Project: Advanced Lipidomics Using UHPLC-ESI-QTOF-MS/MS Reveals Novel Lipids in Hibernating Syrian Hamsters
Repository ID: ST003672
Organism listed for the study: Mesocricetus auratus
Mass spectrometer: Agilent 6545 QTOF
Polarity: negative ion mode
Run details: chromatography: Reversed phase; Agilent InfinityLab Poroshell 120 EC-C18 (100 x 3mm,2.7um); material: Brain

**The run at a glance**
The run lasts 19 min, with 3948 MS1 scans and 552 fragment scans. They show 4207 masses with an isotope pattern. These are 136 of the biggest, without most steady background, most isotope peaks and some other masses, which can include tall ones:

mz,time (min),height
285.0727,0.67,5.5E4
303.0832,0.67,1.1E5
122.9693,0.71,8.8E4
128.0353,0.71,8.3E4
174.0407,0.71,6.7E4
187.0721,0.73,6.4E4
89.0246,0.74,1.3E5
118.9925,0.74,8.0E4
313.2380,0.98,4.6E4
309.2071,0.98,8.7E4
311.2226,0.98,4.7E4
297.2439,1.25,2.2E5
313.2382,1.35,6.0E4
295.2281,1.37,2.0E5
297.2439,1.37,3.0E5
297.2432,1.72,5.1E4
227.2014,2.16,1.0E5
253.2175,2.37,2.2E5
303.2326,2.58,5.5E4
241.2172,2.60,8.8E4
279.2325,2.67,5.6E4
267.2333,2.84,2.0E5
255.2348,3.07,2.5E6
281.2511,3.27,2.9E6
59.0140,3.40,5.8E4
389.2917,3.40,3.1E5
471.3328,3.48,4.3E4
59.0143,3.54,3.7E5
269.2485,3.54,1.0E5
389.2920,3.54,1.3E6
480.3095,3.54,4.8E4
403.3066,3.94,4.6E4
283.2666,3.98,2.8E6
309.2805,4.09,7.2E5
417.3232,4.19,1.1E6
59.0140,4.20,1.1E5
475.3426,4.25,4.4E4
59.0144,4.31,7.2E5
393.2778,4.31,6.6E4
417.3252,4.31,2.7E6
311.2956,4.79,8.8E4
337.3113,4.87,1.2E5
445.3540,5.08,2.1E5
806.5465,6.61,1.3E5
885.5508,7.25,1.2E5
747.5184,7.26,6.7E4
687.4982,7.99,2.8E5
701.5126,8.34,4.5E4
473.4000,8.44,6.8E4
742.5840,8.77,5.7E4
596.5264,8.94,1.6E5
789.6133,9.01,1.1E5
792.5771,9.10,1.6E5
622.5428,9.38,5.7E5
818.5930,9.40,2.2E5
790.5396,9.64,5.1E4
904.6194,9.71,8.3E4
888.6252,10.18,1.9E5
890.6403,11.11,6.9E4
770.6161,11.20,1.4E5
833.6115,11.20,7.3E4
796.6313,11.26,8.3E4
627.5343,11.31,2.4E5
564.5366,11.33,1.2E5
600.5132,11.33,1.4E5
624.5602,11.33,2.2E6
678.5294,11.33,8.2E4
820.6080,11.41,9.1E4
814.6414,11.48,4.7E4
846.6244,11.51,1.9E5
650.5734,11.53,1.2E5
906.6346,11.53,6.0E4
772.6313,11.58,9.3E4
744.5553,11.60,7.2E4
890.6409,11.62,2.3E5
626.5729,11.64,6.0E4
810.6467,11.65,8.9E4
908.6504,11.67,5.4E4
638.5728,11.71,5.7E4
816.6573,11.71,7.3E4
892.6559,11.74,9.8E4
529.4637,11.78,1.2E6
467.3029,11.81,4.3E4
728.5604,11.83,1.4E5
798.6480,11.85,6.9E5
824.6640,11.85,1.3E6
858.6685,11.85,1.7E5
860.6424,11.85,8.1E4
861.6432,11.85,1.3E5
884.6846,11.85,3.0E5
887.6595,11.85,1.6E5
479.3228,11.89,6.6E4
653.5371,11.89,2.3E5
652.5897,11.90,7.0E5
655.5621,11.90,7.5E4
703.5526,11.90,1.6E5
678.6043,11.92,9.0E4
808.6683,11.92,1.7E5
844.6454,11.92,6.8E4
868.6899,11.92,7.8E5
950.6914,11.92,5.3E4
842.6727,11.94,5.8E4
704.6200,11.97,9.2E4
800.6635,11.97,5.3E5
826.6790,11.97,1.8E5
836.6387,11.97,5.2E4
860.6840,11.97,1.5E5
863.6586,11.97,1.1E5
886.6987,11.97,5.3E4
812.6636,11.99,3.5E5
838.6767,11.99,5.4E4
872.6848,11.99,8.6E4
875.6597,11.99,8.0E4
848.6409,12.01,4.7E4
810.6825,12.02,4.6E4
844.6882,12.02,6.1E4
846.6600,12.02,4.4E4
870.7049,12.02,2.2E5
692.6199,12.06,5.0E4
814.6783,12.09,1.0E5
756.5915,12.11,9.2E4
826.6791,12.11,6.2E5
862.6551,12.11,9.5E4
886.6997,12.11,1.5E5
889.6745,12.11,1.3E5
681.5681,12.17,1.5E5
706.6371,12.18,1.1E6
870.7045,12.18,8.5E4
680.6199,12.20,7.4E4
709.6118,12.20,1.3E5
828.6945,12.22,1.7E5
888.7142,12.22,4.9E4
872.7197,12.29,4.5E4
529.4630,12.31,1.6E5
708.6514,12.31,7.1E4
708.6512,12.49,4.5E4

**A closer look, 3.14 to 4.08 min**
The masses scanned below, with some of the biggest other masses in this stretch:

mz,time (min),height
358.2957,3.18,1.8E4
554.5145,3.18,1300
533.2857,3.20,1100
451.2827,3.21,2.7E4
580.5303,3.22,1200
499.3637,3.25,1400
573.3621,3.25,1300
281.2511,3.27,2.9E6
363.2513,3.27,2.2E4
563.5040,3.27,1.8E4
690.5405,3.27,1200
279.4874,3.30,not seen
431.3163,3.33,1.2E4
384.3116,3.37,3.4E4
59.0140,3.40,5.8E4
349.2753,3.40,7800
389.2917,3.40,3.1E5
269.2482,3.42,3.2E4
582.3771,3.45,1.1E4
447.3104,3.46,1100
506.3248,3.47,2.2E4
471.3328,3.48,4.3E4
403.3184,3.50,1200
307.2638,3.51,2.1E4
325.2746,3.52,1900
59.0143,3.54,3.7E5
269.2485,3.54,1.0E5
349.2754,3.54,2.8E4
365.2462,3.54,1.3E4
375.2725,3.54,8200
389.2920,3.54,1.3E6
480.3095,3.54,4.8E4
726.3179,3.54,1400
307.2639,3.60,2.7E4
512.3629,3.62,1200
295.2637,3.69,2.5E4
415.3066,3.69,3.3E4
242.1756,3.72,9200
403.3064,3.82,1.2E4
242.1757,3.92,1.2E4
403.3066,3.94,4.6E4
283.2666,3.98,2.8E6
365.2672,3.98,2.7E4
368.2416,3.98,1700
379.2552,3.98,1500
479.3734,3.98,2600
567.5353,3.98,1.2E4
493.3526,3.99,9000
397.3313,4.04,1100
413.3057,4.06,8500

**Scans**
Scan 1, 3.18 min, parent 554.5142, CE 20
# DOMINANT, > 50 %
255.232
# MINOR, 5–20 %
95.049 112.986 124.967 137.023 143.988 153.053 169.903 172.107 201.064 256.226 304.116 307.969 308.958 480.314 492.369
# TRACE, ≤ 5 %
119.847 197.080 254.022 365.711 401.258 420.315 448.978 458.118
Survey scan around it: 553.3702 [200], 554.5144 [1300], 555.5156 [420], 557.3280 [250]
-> Tentative composition C34H68NO4-.
Assigned peaks: m/z 95.049 C6H7O-; m/z 255.232 C16H31O2-; m/z 256.226 C15H30NO2-

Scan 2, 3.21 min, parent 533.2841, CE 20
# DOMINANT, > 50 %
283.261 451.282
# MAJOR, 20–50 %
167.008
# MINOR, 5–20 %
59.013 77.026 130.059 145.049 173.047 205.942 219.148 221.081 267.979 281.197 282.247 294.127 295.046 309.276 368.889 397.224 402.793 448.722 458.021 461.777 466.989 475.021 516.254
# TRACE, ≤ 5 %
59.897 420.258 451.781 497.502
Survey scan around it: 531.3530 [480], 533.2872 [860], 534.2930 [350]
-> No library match. No confident formula.

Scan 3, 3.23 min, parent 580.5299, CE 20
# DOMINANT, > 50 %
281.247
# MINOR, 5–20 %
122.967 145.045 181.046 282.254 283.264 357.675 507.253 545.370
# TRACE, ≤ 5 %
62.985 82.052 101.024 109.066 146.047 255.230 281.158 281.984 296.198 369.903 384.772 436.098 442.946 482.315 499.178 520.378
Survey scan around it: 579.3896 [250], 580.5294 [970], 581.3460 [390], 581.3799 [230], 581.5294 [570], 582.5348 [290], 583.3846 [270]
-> Tentative composition C36H70NO4-.
Assigned peaks: m/z 101.024 C4H5O3-; m/z 255.230 C16H31O2-; m/z 281.247 C18H33O2-; m/z 283.264 C18H35O2-

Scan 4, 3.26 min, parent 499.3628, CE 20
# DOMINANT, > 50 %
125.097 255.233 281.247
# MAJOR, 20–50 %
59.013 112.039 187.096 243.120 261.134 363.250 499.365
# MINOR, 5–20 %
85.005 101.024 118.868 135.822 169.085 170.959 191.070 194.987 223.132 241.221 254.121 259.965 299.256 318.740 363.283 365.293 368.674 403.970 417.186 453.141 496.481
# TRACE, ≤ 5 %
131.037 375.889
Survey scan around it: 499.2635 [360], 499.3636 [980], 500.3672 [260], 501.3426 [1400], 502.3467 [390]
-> Tentative composition C28H51O7-.
Assigned peaks: m/z 59.013 C2H3O2-; m/z 101.024 C4H5O3-; m/z 125.097 C8H13O-; m/z 169.085 C9H13O3-; m/z 187.096 C9H15O4-; m/z 191.070 C11H11O3-; m/z 223.132 C13H19O3-; m/z 255.233 C16H31O2-; m/z 261.134 C12H21O6-; m/z 281.247 C18H33O2-; m/z 299.256 C18H35O3-; m/z 365.293 C19H41O6-; m/z 499.365 precursor

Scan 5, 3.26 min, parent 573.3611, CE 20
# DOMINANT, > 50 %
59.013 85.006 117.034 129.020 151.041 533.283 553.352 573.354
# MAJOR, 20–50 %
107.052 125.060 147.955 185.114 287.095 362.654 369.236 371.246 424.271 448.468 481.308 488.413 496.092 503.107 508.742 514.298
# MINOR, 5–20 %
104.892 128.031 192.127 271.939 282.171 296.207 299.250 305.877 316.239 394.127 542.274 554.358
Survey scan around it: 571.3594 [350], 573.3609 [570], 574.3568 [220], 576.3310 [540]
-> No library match. No confident formula. Neutral losses: HF to 553.352.

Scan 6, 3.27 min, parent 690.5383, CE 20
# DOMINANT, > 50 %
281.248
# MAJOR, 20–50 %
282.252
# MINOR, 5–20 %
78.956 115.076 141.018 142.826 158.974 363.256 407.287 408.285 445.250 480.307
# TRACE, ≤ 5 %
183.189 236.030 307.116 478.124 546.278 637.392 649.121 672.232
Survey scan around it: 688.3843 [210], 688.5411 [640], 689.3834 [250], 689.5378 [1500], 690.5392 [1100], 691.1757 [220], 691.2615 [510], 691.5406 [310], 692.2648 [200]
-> Tentative composition C42H73O7-. The selected precursor is its M+1 isotope peak.

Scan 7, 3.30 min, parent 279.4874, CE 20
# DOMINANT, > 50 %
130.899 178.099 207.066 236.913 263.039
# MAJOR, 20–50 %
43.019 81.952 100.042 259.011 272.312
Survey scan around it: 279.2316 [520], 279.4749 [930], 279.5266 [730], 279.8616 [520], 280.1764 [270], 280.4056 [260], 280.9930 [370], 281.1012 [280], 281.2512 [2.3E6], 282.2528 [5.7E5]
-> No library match. No confident formula.

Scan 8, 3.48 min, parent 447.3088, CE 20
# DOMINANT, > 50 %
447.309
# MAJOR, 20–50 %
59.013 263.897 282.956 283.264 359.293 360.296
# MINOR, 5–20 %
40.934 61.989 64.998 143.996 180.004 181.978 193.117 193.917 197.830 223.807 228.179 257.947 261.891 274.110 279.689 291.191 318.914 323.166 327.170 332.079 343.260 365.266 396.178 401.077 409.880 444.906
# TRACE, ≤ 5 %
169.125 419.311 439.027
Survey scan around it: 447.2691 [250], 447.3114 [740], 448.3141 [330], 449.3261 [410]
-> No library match. No confident formula. Neutral losses: CO to 419.311.

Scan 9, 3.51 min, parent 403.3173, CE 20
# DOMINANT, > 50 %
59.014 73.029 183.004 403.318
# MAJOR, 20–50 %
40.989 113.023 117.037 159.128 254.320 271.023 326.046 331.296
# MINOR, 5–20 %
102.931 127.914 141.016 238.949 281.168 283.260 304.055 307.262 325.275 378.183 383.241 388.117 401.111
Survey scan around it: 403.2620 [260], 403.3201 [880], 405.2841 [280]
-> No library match. No confident formula.

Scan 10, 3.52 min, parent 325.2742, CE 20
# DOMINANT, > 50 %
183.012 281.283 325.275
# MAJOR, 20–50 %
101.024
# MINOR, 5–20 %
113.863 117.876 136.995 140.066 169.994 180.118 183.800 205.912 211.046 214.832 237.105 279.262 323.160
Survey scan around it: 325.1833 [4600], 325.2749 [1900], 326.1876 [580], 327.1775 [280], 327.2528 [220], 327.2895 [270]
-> Tentative composition C20H37O3-. The spectrum may be mixed.

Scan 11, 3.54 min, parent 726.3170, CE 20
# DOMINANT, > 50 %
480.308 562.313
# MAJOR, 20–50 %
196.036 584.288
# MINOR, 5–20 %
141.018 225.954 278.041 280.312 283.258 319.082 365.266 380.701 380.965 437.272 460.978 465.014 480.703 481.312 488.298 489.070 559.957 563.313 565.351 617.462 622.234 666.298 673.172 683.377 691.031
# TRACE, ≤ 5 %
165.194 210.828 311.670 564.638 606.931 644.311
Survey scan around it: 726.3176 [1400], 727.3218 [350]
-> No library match. Candidate ion formulas, none certain: C38H48NO13-, score 0.11. Neutral losses: C2H4O2 to 666.298.

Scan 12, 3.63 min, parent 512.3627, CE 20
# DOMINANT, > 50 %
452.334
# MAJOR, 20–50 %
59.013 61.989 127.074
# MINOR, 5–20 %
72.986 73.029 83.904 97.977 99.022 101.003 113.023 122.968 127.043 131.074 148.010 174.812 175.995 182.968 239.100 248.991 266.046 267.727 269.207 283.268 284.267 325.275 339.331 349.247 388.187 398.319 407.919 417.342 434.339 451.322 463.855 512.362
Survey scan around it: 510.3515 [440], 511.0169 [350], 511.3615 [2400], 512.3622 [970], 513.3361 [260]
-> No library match. No confident formula.

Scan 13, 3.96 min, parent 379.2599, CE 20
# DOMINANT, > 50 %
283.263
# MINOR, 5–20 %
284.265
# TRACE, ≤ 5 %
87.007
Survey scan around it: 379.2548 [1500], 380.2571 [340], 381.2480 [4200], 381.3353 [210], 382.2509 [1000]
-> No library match. Candidate ion formulas, none certain: C21H35N2O4-, score 0.20.

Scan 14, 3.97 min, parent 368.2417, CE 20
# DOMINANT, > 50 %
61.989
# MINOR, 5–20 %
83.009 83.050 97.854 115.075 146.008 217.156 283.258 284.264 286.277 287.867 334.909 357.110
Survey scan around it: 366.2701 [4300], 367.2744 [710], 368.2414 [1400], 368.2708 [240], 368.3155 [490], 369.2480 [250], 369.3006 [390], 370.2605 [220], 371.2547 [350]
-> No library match. Candidate ion formulas, none certain: C20H34NO5-, score 0.28.

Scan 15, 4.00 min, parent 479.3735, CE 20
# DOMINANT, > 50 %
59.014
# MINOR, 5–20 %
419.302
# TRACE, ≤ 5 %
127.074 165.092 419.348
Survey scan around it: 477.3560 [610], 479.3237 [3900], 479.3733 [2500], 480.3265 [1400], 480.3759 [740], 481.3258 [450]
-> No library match. Candidate ion formulas, none certain: C24H51N2O7-, score 0.11. The spectrum may be mixed.

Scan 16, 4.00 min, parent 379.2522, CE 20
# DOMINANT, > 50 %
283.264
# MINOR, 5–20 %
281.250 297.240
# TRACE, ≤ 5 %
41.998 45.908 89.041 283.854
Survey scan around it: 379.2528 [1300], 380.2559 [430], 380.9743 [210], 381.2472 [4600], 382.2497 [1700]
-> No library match. Candidate ion formulas, none certain: C22H35O5-, score 0.09.

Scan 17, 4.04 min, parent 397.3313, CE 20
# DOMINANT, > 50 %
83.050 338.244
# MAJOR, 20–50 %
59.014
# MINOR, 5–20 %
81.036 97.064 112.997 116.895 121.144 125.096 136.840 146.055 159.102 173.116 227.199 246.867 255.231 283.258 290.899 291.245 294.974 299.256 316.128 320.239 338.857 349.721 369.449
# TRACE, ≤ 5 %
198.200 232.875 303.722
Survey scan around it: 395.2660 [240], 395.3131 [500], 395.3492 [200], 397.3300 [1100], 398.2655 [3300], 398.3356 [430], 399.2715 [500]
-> Tentative composition C24H45O4-.
Assigned peaks: m/z 59.014 C2H3O2-; m/z 81.036 C5H5O-; m/z 83.050 C5H7O-; m/z 97.064 C6H9O-; m/z 125.096 C8H13O-; m/z 159.102 C8H15O3-; m/z 173.116 C9H17O3-; m/z 227.199 C14H27O2-; m/z 255.231 C16H31O2-; m/z 299.256 C18H35O3-

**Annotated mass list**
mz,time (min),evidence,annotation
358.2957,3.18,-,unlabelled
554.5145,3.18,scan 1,tentatively C34H68NO4-
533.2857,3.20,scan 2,unlabelled
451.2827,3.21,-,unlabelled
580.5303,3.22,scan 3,tentatively C36H70NO4-
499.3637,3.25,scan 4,tentatively C28H51O7-
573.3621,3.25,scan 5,unlabelled
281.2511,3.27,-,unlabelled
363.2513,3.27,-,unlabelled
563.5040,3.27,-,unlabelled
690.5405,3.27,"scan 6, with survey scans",probably an isotope peak of 689.5377
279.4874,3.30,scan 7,unlabelled
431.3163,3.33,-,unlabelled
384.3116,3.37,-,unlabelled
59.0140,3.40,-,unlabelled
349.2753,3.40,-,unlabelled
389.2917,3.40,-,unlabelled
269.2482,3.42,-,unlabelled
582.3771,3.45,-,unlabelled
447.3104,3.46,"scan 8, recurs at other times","unlabelled (perhaps background, or a peak's tail)"
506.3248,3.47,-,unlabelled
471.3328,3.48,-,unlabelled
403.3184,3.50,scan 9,unlabelled
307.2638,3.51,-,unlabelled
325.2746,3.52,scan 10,tentatively C20H37O3- (the spectrum may be mixed)
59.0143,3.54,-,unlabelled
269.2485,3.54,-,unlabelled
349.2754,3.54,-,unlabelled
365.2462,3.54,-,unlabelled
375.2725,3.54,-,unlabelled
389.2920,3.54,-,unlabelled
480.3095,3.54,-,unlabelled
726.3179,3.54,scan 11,unlabelled
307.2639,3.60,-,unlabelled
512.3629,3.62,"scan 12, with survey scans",probably an isotope peak of 511.3589
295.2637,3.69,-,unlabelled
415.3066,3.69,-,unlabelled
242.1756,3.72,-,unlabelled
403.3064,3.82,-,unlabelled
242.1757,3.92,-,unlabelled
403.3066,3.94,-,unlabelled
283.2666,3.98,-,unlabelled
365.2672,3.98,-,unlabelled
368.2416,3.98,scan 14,unlabelled
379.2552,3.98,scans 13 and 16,unlabelled
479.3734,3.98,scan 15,unlabelled
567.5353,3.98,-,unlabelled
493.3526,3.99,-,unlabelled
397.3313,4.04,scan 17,tentatively C24H45O4-
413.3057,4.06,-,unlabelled